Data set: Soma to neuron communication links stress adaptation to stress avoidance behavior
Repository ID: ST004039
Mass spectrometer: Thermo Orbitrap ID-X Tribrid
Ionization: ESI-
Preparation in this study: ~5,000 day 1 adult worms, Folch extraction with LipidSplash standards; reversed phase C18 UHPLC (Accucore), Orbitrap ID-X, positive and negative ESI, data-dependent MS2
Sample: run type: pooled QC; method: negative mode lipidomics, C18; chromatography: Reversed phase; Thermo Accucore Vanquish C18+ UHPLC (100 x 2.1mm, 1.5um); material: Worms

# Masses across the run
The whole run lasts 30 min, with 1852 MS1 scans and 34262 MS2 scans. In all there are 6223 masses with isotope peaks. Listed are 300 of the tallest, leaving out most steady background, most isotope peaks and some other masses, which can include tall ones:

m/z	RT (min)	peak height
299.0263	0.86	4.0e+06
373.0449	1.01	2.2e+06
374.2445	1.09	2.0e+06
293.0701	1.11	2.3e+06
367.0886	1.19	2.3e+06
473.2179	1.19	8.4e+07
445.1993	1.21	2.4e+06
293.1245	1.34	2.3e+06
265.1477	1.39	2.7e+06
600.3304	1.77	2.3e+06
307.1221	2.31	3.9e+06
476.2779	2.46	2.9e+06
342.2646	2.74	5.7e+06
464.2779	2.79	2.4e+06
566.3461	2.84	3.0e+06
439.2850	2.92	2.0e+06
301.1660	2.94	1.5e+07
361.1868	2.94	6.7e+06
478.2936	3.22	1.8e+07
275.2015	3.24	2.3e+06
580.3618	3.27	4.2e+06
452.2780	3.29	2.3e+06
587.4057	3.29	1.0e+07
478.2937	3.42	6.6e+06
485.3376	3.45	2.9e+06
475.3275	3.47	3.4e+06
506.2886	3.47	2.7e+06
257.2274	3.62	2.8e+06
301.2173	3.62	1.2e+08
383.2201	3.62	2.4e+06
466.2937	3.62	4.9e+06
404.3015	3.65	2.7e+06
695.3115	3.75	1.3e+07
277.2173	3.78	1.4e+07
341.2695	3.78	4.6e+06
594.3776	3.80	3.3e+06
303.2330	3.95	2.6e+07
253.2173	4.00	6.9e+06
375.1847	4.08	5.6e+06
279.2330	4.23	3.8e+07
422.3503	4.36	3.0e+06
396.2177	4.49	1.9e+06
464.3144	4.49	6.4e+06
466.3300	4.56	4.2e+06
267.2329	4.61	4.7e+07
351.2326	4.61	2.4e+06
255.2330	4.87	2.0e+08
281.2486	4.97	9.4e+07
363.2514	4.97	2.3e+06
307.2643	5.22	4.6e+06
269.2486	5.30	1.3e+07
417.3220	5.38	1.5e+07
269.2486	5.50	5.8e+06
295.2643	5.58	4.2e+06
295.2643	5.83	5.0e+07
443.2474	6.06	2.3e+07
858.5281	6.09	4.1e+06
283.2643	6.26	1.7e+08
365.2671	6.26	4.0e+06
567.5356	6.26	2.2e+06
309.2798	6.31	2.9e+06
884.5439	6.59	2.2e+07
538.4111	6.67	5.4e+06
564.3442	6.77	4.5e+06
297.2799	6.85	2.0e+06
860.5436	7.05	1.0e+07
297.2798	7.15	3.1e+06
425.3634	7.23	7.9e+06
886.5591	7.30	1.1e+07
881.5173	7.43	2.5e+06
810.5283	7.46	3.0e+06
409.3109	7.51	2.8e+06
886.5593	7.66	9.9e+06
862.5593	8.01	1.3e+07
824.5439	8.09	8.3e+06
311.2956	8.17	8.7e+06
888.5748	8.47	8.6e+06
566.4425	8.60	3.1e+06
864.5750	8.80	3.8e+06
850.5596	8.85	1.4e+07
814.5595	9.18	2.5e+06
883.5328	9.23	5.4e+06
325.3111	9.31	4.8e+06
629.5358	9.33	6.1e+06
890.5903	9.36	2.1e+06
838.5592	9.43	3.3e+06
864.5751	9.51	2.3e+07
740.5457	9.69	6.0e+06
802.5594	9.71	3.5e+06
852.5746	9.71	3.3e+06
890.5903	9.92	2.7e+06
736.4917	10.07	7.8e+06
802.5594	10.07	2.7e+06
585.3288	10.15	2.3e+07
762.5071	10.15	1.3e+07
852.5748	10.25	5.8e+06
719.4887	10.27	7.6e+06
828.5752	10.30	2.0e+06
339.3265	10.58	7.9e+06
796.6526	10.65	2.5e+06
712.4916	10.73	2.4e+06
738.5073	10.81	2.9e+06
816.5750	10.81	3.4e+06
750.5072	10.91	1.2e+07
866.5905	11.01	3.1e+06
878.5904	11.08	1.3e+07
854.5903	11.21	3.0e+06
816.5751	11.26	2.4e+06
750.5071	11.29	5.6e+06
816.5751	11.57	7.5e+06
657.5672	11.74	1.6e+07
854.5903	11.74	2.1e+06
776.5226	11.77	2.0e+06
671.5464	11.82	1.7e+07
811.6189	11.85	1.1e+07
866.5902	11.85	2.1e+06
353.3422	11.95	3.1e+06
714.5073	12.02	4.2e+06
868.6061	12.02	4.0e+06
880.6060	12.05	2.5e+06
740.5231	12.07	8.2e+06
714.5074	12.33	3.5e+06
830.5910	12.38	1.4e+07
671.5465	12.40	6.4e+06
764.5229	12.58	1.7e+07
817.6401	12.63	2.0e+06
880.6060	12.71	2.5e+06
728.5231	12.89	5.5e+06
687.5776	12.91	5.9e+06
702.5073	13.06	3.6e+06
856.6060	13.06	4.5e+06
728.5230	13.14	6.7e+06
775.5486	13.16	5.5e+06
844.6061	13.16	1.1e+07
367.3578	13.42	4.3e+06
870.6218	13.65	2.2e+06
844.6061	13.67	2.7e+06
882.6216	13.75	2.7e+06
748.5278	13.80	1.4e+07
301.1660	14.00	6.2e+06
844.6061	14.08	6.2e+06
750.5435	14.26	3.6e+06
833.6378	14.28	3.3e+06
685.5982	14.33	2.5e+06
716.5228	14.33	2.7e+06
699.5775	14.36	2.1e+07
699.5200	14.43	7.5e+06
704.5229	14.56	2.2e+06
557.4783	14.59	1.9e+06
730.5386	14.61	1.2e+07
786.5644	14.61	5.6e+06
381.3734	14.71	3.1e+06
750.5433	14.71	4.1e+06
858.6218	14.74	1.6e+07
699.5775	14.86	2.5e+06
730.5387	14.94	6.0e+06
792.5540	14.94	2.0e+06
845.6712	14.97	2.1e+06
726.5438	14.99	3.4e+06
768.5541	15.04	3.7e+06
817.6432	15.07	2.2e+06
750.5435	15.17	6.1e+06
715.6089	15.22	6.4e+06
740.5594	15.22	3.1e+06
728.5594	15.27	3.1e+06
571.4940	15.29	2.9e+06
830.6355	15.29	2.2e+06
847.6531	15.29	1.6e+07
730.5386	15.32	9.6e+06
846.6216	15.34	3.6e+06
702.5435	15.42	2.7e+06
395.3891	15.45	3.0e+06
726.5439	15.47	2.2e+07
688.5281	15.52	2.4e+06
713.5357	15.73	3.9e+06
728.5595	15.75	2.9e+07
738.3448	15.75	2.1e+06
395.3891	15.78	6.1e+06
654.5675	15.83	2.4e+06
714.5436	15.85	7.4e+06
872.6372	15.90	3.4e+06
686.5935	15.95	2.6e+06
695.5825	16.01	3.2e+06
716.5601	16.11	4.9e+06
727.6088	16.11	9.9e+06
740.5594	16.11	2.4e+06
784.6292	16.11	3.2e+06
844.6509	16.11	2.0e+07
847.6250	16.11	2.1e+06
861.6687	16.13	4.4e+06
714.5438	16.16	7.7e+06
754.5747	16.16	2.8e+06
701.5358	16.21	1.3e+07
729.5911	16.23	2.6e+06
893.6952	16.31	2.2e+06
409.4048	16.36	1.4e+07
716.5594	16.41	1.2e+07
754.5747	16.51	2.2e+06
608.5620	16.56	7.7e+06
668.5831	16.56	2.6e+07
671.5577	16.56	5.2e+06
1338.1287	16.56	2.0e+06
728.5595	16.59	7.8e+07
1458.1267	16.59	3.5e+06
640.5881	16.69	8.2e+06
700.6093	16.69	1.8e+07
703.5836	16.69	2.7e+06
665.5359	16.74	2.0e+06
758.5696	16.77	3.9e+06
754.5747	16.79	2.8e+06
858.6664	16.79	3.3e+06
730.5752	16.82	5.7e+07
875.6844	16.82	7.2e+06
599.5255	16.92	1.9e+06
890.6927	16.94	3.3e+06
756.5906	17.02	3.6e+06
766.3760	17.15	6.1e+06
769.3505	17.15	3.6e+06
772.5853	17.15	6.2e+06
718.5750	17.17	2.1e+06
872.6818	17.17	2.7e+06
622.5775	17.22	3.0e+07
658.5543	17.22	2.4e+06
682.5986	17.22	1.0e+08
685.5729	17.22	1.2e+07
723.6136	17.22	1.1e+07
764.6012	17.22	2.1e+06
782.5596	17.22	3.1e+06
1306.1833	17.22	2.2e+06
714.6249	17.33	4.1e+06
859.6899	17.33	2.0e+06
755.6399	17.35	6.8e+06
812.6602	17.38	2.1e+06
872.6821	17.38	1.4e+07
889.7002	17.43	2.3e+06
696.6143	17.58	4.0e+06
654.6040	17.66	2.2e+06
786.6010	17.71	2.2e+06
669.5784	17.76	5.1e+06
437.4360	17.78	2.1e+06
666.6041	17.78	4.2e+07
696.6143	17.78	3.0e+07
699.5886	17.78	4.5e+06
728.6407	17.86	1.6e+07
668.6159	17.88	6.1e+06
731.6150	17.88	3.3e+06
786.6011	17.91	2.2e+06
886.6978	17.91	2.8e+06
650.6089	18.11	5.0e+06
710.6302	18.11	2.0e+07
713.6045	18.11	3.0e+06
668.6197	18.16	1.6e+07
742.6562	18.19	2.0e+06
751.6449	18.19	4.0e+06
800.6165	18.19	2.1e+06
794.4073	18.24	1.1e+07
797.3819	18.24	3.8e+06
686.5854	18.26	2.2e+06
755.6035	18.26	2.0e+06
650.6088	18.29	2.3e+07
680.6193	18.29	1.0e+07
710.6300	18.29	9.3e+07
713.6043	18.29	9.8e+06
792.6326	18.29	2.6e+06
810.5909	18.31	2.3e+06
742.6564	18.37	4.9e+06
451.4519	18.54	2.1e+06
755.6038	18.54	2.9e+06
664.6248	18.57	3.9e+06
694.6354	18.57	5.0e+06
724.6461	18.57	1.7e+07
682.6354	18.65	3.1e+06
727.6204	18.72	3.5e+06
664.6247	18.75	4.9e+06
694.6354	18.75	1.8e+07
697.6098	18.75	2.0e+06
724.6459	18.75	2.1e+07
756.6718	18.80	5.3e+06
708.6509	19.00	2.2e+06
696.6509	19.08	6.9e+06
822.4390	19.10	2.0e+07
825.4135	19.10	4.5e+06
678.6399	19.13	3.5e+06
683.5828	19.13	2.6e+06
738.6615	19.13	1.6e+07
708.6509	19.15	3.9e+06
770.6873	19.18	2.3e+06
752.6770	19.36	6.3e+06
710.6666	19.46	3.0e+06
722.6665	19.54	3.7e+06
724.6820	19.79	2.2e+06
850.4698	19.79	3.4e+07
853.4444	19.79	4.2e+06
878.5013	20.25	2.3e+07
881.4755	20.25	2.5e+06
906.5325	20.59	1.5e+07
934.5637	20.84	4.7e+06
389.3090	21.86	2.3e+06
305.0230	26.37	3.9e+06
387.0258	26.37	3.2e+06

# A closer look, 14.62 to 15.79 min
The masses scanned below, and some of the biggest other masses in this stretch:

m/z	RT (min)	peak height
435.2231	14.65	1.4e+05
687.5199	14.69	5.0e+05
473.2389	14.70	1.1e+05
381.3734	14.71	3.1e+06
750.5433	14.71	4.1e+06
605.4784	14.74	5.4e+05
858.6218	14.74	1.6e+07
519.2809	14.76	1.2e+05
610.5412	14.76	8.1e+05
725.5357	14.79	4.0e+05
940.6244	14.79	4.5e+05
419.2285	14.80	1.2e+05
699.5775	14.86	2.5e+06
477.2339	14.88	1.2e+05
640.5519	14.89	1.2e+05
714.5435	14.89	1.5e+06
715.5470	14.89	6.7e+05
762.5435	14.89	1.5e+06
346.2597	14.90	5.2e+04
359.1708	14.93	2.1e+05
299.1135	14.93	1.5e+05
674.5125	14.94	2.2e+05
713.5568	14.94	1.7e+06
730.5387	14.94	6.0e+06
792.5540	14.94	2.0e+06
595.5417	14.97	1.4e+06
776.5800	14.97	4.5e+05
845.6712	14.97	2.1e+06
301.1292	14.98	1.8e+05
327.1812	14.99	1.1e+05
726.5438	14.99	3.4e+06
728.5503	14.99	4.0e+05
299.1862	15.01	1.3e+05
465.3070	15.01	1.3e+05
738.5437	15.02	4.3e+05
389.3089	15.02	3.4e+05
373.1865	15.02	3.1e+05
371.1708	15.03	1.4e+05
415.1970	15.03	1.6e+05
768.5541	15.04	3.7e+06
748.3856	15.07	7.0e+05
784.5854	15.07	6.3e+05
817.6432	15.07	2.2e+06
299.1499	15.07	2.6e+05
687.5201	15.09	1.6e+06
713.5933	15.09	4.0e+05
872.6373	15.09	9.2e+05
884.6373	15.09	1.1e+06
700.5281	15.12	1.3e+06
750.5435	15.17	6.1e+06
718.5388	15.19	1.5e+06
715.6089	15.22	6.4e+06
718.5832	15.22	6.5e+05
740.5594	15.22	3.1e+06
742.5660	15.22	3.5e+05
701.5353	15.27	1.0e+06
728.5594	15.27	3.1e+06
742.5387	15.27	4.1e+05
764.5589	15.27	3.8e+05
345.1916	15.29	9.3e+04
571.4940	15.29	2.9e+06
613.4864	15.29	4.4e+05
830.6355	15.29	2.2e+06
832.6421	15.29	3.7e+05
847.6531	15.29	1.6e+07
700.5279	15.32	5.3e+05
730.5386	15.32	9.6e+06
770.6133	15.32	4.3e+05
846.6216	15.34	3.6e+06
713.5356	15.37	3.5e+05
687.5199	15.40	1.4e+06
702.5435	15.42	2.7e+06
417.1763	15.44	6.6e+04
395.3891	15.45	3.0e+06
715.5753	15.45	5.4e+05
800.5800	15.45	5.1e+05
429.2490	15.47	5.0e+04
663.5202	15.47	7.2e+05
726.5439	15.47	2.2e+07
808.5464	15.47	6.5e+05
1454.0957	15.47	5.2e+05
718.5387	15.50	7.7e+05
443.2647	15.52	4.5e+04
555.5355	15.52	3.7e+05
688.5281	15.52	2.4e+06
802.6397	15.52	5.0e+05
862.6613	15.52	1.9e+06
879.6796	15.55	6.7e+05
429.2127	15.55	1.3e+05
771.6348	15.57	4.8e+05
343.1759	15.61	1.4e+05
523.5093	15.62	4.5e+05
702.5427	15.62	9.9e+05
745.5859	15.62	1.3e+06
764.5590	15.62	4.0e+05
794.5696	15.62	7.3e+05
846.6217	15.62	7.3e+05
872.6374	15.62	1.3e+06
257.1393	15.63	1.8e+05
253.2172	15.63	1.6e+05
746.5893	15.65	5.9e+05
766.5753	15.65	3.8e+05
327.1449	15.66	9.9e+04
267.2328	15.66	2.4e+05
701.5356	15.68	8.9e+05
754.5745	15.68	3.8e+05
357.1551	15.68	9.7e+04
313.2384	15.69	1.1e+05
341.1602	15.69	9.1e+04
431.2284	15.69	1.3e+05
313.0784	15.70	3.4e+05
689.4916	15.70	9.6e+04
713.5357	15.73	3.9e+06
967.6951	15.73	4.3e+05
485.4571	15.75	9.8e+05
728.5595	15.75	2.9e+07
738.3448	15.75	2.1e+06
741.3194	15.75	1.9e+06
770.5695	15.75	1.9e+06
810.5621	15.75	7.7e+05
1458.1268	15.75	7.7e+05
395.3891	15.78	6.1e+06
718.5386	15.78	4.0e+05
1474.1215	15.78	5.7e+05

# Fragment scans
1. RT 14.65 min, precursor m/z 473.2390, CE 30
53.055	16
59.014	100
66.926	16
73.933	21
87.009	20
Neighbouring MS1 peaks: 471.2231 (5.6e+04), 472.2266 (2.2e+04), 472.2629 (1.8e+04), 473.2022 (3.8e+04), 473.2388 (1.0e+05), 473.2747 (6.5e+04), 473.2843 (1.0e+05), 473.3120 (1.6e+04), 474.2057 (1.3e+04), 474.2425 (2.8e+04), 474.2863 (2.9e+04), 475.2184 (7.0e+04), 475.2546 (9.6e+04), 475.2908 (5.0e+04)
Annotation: Best ion formula, uncertain: C23H37O10-. This ion alone may not settle the call. Confidence 0.65. The spectrum may be mixed.
Fragment ions: 59.014 C2H3O2-; 87.009 C3H3O3-

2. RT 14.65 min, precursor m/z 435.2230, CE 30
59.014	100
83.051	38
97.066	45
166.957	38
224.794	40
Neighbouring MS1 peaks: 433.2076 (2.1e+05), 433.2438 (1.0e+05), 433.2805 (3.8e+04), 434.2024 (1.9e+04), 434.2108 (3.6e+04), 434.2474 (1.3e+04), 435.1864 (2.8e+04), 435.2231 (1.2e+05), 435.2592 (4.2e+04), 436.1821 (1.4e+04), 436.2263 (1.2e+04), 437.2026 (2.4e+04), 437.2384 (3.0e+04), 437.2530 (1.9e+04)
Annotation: Ion formula C20H35O10-; adduct and structure open. A better scan would help confirm this. Confidence 0.93.
Fragment ions: 59.014 C2H3O2-; 83.051 C5H7O-; 97.066 C6H9O-

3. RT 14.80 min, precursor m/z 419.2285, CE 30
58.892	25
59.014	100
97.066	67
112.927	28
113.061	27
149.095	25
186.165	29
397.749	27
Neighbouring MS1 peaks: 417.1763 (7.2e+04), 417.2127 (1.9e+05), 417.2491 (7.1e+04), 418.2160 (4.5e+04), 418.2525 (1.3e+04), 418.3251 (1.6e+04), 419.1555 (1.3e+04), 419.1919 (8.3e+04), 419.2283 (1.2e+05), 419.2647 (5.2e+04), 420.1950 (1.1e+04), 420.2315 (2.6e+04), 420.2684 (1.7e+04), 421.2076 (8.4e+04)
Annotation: Ion formula C20H35O9-; adduct and structure open. A better scan would help confirm this. Confidence 0.92. The spectrum may be mixed.
Fragment ions: 59.014 C2H3O2-; 97.066 C6H9O-; 113.061 C6H9O2-

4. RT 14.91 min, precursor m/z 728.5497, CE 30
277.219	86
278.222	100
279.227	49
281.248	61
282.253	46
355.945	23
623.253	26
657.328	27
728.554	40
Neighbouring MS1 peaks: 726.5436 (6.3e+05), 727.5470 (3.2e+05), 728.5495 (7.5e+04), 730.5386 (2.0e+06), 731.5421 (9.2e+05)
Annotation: Best ion formula, uncertain: C41H77NO7P-. The selected precursor is its M+2 isotope peak.

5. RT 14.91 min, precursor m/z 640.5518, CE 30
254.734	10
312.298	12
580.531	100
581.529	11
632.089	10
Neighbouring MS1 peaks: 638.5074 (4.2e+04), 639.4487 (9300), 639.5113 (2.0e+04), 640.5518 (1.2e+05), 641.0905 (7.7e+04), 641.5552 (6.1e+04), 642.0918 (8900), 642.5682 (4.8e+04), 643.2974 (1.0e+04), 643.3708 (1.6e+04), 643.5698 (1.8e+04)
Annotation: Probably Cer 36:1;O3, C36H71NO4, as [M+CH3COO]-. Confidence 0.72.
Fragment ions: 580.531 C36H70NO4-

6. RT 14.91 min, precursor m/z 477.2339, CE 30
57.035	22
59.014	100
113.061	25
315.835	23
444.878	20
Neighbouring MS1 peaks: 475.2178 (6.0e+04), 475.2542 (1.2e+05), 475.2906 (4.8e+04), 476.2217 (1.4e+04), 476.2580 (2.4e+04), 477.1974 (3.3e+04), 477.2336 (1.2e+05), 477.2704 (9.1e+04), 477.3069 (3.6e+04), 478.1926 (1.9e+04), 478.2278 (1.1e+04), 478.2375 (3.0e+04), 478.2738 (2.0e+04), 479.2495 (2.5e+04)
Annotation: Best ion formula, uncertain: C22H37O11-. Confidence 0.64. The spectrum may be mixed.
Fragment ions: 57.035 C3H5O-; 59.014 C2H3O2-; 113.061 C6H9O2-

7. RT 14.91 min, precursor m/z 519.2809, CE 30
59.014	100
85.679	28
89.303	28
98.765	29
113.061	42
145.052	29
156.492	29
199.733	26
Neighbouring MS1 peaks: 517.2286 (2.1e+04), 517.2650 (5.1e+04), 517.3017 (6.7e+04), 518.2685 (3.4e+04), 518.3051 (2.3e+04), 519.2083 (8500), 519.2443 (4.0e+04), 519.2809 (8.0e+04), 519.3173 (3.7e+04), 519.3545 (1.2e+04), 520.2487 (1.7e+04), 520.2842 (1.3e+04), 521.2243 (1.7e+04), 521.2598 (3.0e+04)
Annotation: Best ion formula, uncertain: C25H43O11-. This ion alone may not settle the call. The spectrum may be mixed.

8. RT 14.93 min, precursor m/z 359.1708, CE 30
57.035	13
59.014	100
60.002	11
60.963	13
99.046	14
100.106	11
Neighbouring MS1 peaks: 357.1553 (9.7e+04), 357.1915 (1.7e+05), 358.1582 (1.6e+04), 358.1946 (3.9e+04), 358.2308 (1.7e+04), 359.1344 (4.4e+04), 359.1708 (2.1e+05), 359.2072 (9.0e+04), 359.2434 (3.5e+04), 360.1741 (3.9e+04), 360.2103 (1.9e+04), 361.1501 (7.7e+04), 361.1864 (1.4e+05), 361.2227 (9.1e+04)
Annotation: Best ion formula, uncertain: C17H27O8-. Confidence 0.81.
Fragment ions: 57.035 C3H5O-; 59.014 C2H3O2-; 99.046 C5H7O2-

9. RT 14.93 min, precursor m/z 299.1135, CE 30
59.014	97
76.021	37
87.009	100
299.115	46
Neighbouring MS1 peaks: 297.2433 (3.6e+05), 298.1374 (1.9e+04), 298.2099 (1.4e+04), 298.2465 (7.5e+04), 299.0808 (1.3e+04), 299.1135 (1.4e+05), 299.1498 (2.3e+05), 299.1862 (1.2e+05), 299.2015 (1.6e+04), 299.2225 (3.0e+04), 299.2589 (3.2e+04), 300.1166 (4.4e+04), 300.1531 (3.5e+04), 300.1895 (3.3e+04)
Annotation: Best ion formula, uncertain: C14H19O7-. Confidence 0.88. The spectrum may be mixed.
Fragment ions: 59.014 C2H3O2-; 87.009 C3H3O3-; 299.115 precursor

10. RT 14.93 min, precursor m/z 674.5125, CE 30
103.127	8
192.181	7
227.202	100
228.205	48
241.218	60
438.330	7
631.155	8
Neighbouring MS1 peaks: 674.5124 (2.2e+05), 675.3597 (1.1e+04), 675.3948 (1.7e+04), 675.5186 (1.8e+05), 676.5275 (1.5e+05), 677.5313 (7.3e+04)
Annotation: Best ion formula, uncertain: C37H73NO7P-. Confidence 0.70.
Fragment ions: 227.202 C14H27O2-; 241.218 C15H29O2-

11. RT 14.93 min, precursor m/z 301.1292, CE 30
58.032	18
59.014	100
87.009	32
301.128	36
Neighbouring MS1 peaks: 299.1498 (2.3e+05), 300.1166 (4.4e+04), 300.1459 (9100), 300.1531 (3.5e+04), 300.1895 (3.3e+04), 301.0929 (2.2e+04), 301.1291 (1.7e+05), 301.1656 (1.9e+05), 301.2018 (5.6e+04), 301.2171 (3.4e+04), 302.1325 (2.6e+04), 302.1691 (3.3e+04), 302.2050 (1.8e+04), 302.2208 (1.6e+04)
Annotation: Best ion formula, uncertain: C14H21O7-. Confidence 0.90. The spectrum may be mixed.
Fragment ions: 59.014 C2H3O2-; 87.009 C3H3O3-; 301.128 precursor

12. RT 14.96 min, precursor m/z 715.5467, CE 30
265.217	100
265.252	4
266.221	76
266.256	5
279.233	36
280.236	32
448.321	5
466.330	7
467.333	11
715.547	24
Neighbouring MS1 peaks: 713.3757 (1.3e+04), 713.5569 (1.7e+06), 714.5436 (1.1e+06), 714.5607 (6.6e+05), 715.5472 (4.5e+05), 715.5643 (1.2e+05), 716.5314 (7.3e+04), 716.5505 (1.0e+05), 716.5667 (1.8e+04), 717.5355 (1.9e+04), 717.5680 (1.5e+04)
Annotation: Tentatively the lipid PC O-32:2 (C40H78NO7P, [M-H]-). The selected precursor is its M+1 isotope peak. Confidence 0.70.

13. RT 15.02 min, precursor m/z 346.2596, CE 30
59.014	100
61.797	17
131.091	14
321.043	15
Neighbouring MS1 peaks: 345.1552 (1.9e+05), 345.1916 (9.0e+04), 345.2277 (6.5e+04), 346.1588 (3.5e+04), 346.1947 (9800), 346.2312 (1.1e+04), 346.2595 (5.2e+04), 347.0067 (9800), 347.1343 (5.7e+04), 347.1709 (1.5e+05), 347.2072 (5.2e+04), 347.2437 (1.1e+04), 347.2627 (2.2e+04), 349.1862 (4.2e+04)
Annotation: Ion formula C18H36NO5-; adduct and structure open. Confidence 0.92. The spectrum may be mixed.
Fragment ions: 59.014 C2H3O2-

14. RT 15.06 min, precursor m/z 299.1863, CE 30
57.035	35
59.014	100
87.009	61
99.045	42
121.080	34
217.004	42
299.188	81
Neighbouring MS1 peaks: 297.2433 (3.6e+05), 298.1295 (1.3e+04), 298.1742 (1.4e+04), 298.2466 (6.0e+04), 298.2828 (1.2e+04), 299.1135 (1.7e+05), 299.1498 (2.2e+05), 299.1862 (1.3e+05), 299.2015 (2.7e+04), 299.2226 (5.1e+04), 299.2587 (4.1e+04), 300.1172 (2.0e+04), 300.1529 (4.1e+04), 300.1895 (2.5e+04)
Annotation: Ion formula C16H27O5-; adduct and structure open. A better scan would help confirm this. Confidence 0.97. The spectrum may be mixed.
Fragment ions: 57.035 C3H5O-; 59.014 C2H3O2-; 87.009 C3H3O3-; 99.045 C5H7O2-; 299.188 precursor

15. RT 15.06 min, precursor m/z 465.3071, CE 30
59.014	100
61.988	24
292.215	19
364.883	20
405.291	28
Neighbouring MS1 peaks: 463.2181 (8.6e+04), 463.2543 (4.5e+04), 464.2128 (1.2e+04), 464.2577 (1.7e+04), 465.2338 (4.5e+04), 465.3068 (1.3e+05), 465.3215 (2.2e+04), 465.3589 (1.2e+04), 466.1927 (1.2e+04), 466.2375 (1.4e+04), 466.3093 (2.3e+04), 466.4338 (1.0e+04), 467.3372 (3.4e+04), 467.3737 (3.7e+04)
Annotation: Formula candidates: C24H41N4O5-, score 0.11.

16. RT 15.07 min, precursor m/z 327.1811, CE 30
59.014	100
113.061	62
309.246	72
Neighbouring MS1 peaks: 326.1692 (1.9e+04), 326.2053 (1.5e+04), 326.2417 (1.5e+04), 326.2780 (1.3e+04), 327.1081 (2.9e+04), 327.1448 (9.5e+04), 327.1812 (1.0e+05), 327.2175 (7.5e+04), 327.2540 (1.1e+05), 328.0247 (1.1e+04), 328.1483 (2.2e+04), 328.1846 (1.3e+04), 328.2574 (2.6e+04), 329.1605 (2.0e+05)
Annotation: Best ion formula, uncertain: C17H27O6-. Confidence 0.74. The spectrum may be mixed.
Fragment ions: 59.014 C2H3O2-; 113.061 C6H9O2-

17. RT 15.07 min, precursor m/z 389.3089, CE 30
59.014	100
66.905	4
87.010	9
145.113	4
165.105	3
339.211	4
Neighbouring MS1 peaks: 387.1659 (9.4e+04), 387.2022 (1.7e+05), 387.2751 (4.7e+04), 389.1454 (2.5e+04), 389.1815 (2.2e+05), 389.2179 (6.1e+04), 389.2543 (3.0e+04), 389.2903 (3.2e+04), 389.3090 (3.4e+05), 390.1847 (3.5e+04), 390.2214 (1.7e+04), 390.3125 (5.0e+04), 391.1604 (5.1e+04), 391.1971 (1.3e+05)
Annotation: Formula candidates: C22H45O3S-, score 0.22. The spectrum may be mixed.

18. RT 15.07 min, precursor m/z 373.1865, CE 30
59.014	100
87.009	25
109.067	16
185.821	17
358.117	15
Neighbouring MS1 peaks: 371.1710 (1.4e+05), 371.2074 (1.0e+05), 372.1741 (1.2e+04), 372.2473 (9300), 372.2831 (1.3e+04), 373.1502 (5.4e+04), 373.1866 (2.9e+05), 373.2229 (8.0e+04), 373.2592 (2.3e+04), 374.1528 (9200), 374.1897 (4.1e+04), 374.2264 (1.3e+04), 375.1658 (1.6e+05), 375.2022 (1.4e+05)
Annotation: Best ion formula, uncertain: C18H29O8-. Confidence 0.88.
Fragment ions: 59.014 C2H3O2-; 87.009 C3H3O3-

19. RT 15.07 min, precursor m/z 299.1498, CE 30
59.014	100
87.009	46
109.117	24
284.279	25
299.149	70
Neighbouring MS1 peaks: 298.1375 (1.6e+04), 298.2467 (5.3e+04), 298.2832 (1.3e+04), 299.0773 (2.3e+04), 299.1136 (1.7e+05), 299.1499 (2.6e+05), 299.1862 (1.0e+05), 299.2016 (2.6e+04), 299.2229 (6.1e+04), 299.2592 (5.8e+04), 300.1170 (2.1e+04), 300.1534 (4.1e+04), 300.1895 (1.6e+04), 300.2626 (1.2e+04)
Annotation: Best ion formula, uncertain: C15H23O6-. Confidence 0.85. The spectrum may be mixed.
Fragment ions: 59.014 C2H3O2-; 87.009 C3H3O3-; 299.149 precursor

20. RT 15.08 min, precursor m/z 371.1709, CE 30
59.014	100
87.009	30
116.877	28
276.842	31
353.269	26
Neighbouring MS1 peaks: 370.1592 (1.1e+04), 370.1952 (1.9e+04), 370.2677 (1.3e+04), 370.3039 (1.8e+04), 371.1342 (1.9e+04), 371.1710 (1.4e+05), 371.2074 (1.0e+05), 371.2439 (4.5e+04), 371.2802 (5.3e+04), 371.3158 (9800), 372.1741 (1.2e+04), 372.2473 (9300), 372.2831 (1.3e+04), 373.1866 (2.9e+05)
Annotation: Best ion formula, uncertain: C18H27O8-. Confidence 0.64. The spectrum may be mixed.
Fragment ions: 59.014 C2H3O2-; 87.009 C3H3O3-

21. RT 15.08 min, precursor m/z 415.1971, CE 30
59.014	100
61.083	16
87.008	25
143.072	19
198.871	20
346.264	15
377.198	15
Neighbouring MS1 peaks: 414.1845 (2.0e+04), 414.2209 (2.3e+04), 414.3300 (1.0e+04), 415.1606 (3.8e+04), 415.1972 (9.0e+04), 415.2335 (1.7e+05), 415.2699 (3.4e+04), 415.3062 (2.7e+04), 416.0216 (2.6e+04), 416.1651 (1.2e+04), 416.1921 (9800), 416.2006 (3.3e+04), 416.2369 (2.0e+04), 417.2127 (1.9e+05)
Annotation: Best ion formula, uncertain: C20H31O9-. Confidence 0.71. The spectrum may be mixed.
Fragment ions: 59.014 C2H3O2-; 87.008 C3H3O3-; 143.072 C7H11O3-

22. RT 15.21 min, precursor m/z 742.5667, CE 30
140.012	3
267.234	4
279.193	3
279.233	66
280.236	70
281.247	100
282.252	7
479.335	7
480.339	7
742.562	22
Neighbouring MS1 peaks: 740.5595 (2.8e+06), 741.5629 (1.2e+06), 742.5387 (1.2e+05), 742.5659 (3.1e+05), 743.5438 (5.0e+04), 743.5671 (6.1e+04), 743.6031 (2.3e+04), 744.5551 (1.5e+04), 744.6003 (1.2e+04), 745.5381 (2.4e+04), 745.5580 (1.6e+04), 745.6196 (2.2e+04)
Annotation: Best ion formula, uncertain: C42H79NO7P-. The selected precursor is its M+2 isotope peak.

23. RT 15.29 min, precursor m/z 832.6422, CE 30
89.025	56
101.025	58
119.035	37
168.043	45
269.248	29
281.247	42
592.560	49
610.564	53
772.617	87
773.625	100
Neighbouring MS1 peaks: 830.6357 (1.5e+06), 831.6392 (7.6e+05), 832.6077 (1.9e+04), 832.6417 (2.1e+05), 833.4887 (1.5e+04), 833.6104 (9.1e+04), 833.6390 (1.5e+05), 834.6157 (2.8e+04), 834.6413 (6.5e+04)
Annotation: Best ion formula, uncertain: C46H88NO11-. The selected precursor is its M+2 isotope peak.

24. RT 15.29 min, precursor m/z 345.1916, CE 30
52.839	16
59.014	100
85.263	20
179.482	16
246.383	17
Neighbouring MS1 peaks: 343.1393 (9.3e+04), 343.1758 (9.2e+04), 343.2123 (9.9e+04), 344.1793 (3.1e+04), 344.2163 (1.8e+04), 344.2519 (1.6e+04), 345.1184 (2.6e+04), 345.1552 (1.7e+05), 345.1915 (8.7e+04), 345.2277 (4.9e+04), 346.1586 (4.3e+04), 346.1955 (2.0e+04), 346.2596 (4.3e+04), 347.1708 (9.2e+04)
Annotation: Ion formula C17H29O7-; adduct and structure open. A better scan would help confirm this. Confidence 0.96. The spectrum may be mixed.
Fragment ions: 59.014 C2H3O2-

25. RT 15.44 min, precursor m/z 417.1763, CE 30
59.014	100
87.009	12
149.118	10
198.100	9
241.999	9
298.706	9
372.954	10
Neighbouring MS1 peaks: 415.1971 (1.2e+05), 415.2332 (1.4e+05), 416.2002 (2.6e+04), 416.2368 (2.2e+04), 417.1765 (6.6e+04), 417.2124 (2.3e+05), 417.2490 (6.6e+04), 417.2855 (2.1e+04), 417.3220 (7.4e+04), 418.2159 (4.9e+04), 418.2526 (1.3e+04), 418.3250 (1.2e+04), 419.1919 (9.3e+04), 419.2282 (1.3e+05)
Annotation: Best ion formula, uncertain: C19H29O10-. Confidence 0.65. The spectrum may be mixed.
Fragment ions: 59.014 C2H3O2-; 87.009 C3H3O3-; 149.118 C7H17O3-

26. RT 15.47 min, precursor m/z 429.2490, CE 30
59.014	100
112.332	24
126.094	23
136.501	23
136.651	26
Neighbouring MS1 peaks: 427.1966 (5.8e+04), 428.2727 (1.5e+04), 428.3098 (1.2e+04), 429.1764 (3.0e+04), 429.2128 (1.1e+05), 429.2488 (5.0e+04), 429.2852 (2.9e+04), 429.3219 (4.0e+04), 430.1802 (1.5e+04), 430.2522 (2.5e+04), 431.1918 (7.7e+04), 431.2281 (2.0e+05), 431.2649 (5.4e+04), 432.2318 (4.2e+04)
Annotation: Best ion formula, uncertain: C22H37O8-. A better scan would help confirm this. Confidence 0.89. The spectrum may be mixed.
Fragment ions: 59.014 C2H3O2-

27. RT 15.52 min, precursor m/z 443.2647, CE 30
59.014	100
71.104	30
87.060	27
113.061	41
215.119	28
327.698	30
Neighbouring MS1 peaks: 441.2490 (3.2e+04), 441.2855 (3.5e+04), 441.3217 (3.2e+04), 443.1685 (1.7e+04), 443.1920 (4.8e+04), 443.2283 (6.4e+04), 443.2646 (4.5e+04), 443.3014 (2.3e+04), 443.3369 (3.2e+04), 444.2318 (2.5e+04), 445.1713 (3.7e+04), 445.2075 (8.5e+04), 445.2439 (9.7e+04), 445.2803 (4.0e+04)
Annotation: Best ion formula, uncertain: C23H39O8-. This ion alone may not settle the call. Confidence 0.83. The spectrum may be mixed.
Fragment ions: 59.014 C2H3O2-; 113.061 C6H9O2-

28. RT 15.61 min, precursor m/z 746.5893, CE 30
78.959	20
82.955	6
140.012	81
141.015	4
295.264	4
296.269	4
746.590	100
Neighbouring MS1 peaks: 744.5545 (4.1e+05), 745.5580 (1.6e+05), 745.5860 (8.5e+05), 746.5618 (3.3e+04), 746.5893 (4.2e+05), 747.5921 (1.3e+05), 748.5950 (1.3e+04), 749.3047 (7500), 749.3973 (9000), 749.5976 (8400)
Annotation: Probably PE-Cer 39:1;O3, C41H83N2O7P, as [M-H]-. The selected precursor is its M+1 isotope peak. Confidence 0.89.

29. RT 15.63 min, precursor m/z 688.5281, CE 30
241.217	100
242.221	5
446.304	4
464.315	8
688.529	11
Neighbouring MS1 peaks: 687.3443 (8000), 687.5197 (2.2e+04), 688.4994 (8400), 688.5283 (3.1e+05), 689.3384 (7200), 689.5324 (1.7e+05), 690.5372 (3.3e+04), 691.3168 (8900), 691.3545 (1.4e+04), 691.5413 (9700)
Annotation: Ion formula C38H75NO7P-; adduct and structure open. Confidence 0.99. Class: Glycerophospholipids.
Fragment ions: 241.217 C15H29O2-; 446.304 C23H45NO5P-; 464.315 C23H47NO6P-; 688.529 precursor

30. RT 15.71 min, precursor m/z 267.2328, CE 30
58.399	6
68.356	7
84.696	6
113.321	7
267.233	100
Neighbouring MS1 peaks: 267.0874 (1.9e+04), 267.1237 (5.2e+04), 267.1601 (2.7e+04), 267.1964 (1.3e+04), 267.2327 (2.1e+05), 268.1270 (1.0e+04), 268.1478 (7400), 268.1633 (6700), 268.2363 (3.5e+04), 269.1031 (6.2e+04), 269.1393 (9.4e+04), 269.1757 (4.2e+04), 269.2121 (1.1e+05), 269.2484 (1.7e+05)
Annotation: Best ion formula, uncertain: C17H31O2-. A better scan would help confirm this.

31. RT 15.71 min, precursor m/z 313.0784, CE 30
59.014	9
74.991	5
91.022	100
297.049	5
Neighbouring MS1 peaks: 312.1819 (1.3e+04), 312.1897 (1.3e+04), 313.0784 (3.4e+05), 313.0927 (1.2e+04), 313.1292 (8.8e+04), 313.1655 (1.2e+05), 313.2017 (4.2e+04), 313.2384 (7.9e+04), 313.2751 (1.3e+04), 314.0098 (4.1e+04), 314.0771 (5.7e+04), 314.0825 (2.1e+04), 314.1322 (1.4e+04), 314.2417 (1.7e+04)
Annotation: Formula candidates: C11H21O6S2-, score 0.91. The first would be C11H22O6S2 as [M-H]-. Assuming C11H21O6S2-: assigned ions: 91.022 C3H7OS-, 74.991 C2H3OS-, 59.014 C2H3O2-. The spectrum may be mixed.

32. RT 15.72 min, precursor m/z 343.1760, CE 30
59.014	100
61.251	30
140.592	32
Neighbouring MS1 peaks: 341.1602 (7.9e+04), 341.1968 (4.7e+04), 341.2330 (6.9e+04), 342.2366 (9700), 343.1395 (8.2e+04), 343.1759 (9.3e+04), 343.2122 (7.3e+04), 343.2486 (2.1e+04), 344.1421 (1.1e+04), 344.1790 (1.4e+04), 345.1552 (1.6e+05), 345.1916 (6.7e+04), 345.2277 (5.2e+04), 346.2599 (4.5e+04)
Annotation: Ion formula C17H27O7-; adduct and structure open. A better scan would help confirm this. Confidence 0.97. The spectrum may be mixed.
Fragment ions: 59.014 C2H3O2-

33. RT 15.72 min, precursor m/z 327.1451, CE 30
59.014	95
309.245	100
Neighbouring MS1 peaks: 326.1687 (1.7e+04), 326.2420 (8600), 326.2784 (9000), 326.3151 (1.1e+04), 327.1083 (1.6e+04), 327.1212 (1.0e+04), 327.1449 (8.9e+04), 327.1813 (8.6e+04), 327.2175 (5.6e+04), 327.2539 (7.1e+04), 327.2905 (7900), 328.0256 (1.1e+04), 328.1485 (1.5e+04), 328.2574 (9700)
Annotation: Best ion formula, uncertain: C16H23O7-. A better scan would help confirm this. The spectrum may be mixed.

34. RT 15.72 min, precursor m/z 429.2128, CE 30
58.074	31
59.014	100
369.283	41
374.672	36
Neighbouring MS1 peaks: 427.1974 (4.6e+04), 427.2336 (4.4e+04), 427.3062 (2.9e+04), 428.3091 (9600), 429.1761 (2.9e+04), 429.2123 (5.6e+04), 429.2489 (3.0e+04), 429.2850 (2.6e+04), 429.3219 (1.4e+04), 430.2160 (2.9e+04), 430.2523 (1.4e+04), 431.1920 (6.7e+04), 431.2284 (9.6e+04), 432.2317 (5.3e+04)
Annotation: Best ion formula, uncertain: C21H33O9-. A better scan would help confirm this. The spectrum may be mixed.

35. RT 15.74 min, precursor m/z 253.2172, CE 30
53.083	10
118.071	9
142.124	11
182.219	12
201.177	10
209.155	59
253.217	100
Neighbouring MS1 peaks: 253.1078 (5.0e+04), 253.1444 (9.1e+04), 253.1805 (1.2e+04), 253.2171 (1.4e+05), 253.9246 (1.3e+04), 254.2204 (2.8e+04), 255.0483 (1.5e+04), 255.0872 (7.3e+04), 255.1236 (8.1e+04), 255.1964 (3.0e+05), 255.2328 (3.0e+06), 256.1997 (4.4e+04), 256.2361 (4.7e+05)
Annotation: Best ion formula, uncertain: C16H29O2-. May be an in-source fragment. Confidence 0.82. The spectrum may be mixed.
Fragment ions: 209.155 C13H21O2-; 253.217 precursor

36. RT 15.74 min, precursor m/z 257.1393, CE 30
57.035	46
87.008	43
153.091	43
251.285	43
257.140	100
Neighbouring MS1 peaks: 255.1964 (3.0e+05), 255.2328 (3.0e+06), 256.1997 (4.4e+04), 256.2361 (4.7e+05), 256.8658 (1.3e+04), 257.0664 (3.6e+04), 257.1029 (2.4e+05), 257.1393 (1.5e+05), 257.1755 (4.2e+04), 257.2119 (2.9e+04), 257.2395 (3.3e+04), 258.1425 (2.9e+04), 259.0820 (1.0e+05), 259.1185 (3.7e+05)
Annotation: Best ion formula, uncertain: C13H21O5-. Confidence 0.87. The spectrum may be mixed.
Fragment ions: 57.035 C3H5O-; 87.008 C3H3O3-; 153.091 C9H13O2-; 257.140 precursor

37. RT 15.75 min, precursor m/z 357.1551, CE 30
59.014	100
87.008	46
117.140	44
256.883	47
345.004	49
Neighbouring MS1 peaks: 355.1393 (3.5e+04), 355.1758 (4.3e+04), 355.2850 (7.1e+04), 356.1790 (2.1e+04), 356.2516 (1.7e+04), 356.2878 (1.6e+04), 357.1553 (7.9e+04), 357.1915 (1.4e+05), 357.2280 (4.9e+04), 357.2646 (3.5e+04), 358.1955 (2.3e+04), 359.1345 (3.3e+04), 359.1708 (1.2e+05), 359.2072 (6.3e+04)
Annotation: Best ion formula, uncertain: C17H25O8-. Confidence 0.72. The spectrum may be mixed.
Fragment ions: 59.014 C2H3O2-; 87.008 C3H3O3-

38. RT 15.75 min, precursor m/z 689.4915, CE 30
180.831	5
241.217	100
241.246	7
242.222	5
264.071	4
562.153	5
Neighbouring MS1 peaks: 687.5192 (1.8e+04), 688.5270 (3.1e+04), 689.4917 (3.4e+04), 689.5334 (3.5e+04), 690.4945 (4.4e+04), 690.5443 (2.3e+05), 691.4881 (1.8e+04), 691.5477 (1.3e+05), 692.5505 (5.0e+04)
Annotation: No annotation. The spectrum may be mixed.

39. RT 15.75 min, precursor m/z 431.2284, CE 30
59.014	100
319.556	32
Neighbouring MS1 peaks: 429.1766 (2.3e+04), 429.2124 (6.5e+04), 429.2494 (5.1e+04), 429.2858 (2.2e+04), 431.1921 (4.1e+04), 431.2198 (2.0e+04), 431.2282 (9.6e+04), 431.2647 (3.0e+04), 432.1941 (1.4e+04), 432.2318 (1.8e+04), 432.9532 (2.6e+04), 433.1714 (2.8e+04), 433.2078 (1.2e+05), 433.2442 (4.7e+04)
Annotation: Ion formula C21H35O9-; adduct and structure open. A better scan would help confirm this. Confidence 0.96.
Fragment ions: 59.014 C2H3O2-

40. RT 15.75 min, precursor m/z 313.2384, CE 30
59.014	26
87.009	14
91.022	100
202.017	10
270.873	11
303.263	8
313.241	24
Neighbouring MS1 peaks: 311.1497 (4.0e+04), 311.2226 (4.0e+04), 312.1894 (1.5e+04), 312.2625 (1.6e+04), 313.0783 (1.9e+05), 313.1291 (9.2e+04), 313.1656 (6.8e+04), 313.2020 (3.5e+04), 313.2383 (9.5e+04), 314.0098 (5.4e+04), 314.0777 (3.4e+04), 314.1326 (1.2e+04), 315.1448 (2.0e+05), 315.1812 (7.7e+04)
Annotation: Best ion formula, uncertain: C18H33O4-. A better scan would help confirm this. Much of the strong signal is not assigned to this ion. The spectrum may be mixed.

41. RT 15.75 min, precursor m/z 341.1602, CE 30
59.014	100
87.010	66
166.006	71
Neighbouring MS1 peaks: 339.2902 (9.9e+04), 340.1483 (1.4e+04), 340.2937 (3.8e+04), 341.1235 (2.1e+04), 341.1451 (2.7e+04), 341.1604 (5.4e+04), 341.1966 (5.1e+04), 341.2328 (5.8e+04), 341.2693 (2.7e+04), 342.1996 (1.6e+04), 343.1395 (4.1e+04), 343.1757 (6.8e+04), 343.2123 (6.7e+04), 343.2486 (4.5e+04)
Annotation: Best ion formula, uncertain: C17H25O7-. Confidence 0.90. The spectrum may be mixed.
Fragment ions: 59.014 C2H3O2-

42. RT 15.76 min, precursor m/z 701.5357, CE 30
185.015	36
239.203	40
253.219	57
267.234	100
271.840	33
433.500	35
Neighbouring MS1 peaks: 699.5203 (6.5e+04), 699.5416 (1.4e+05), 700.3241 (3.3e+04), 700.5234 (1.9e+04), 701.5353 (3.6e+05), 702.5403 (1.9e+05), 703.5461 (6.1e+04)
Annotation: Best ion formula, uncertain: C43H73O7-. A better scan would help confirm this.

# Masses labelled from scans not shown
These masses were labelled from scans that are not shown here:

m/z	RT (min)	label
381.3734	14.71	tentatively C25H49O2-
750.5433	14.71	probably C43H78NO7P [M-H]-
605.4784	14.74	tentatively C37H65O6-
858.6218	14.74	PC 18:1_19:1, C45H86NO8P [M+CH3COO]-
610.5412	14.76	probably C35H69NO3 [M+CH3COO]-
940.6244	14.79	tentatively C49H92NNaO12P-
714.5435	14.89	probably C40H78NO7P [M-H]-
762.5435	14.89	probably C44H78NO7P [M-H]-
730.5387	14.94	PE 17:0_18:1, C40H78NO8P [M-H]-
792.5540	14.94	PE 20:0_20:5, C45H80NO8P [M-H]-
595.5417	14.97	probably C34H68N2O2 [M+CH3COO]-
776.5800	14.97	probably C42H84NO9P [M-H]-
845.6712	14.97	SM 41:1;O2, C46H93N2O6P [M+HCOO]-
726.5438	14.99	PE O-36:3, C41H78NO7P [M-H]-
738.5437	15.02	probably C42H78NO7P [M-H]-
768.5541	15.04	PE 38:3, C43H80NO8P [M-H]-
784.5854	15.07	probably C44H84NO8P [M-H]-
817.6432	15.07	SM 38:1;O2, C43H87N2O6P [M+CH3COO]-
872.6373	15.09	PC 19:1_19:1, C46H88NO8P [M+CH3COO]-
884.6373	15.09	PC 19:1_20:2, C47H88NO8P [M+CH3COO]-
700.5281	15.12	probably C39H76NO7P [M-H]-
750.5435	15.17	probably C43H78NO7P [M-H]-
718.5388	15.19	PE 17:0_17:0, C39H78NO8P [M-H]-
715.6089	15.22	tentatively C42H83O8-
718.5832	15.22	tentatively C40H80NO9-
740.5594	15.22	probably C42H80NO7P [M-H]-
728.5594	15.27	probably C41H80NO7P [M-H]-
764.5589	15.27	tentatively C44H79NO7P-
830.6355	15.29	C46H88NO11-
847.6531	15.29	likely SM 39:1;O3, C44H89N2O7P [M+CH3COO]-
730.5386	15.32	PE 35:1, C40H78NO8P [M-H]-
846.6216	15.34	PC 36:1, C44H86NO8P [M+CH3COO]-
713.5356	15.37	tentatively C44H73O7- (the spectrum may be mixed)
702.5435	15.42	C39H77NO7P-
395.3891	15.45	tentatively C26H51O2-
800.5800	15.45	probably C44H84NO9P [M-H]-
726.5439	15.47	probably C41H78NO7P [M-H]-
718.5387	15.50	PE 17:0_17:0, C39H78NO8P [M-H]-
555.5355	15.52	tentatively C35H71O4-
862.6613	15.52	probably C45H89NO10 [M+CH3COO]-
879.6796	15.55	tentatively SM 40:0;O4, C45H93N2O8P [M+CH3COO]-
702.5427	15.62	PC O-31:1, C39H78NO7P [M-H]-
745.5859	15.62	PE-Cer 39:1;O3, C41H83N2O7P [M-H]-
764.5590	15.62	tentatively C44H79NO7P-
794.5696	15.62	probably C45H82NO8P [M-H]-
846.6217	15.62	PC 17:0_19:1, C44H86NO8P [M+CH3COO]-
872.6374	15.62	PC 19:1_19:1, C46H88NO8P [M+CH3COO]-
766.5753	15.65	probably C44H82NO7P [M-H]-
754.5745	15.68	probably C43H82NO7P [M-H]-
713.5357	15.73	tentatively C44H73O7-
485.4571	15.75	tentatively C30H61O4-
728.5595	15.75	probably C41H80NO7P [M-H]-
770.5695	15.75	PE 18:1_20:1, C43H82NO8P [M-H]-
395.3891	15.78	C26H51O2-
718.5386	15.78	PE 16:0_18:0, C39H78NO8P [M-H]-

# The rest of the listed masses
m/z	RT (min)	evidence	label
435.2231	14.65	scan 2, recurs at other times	probably C20H35O10- (perhaps background, or a peak's tail)
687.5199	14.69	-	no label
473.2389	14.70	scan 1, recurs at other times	tentatively C23H37O10- (the spectrum may be mixed) (perhaps background, or a peak's tail)
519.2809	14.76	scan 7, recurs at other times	tentatively C25H43O11- (the spectrum may be mixed) (perhaps background, or a peak's tail)
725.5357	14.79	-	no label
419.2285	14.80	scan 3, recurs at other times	probably C20H35O9- (the spectrum may be mixed) (perhaps background, or a peak's tail)
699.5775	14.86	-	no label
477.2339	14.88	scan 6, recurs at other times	tentatively C22H37O11- (the spectrum may be mixed) (perhaps background, or a peak's tail)
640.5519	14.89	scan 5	likely Cer 36:1;O3, C36H71NO4 [M+CH3COO]-
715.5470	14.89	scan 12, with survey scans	probably an isotope peak of 713.5568
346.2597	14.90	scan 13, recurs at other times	C18H36NO5- (the spectrum may be mixed) (perhaps background, or a peak's tail)
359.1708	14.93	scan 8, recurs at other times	tentatively C17H27O8- (perhaps background, or a peak's tail)
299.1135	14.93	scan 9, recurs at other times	tentatively C14H19O7- (the spectrum may be mixed) (perhaps background, or a peak's tail)
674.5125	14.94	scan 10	tentatively C37H73NO7P-
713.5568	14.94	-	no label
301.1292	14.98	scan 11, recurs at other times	tentatively C14H21O7- (the spectrum may be mixed) (perhaps background, or a peak's tail)
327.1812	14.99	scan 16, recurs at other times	tentatively C17H27O6- (the spectrum may be mixed) (perhaps background, or a peak's tail)
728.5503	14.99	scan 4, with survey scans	probably an isotope peak of 726.5438
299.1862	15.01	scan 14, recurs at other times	probably C16H27O5- (the spectrum may be mixed) (perhaps background, or a peak's tail)
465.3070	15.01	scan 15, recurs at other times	no label (perhaps background, or a peak's tail)
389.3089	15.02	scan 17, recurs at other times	no label (perhaps background, or a peak's tail)
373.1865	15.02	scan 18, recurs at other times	tentatively C18H29O8- (perhaps background, or a peak's tail)
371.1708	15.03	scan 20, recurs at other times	tentatively C18H27O8- (the spectrum may be mixed) (perhaps background, or a peak's tail)
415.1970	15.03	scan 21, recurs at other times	tentatively C20H31O9- (the spectrum may be mixed) (perhaps background, or a peak's tail)
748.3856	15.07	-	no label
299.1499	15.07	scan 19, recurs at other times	tentatively C15H23O6- (the spectrum may be mixed) (perhaps background, or a peak's tail)
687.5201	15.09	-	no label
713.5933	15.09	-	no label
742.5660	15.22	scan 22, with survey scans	probably an isotope peak of 740.5594
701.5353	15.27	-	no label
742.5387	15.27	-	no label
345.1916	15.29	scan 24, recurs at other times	probably C17H29O7- (the spectrum may be mixed) (perhaps background, or a peak's tail)
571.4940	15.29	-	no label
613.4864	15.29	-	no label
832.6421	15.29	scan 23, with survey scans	probably an isotope peak of 830.6355
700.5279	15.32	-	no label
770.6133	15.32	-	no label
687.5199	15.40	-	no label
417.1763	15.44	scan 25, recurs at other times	tentatively C19H29O10- (the spectrum may be mixed) (perhaps background, or a peak's tail)
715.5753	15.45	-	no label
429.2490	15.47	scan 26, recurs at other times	tentatively C22H37O8- (the spectrum may be mixed) (perhaps background, or a peak's tail)
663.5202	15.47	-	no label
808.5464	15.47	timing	probably [M-H+CH3COONa]- of the molecule that gives 726.5439 (C41H78NO7P)
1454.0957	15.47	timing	probably [2M-H]- of the molecule that gives 726.5439 (C41H78NO7P)
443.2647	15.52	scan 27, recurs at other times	tentatively C23H39O8- (the spectrum may be mixed) (perhaps background, or a peak's tail)
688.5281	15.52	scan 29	C38H75NO7P-
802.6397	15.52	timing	probably [M-H]- of the molecule that gives 862.6613 (C45H89NO10)
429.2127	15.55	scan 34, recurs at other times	tentatively C21H33O9- (the spectrum may be mixed) (perhaps background, or a peak's tail)
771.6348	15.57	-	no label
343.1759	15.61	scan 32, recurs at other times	probably C17H27O7- (the spectrum may be mixed) (perhaps background, or a peak's tail)
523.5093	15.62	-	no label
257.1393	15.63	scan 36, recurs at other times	tentatively C13H21O5- (the spectrum may be mixed) (perhaps background, or a peak's tail)
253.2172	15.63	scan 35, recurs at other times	tentatively C16H29O2- (the spectrum may be mixed) (perhaps background, or a peak's tail)
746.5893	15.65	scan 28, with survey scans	probably an isotope peak of 745.5859
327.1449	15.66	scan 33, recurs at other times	tentatively C16H23O7- (the spectrum may be mixed) (perhaps background, or a peak's tail)
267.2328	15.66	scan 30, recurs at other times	tentatively C17H31O2- (perhaps background, or a peak's tail)
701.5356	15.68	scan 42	tentatively C43H73O7-
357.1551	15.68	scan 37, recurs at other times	tentatively C17H25O8- (the spectrum may be mixed) (perhaps background, or a peak's tail)
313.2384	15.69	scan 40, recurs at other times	tentatively C18H33O4- (the spectrum may be mixed) (perhaps background, or a peak's tail)
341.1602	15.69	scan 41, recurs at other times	tentatively C17H25O7- (the spectrum may be mixed) (perhaps background, or a peak's tail)
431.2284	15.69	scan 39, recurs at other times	probably C21H35O9- (perhaps background, or a peak's tail)
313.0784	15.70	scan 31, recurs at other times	no label (perhaps background, or a peak's tail)
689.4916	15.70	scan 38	no label
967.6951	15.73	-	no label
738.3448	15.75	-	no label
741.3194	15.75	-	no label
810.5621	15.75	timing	probably [M-H+CH3COONa]- of the molecule that gives 728.5595 (C41H80NO7P)
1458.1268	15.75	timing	probably [2M-H]- of the molecule that gives 728.5595 (C41H80NO7P)
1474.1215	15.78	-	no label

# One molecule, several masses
- At 15.47 min, 3 masses probably come from one molecule, C41H78NO7P: 726.5439 [M-H]-, 808.5464 [M-H+CH3COONa]- and 1454.0957 [2M-H]-.
- At 15.52 min, 2 masses probably come from one molecule, C45H89NO10: 862.6613 [M+CH3COO]- and 802.6397 [M-H]-.
- At 15.75 min, 3 masses probably come from one molecule, C41H80NO7P: 728.5595 [M-H]-, 810.5621 [M-H+CH3COONa]- and 1458.1268 [2M-H]-.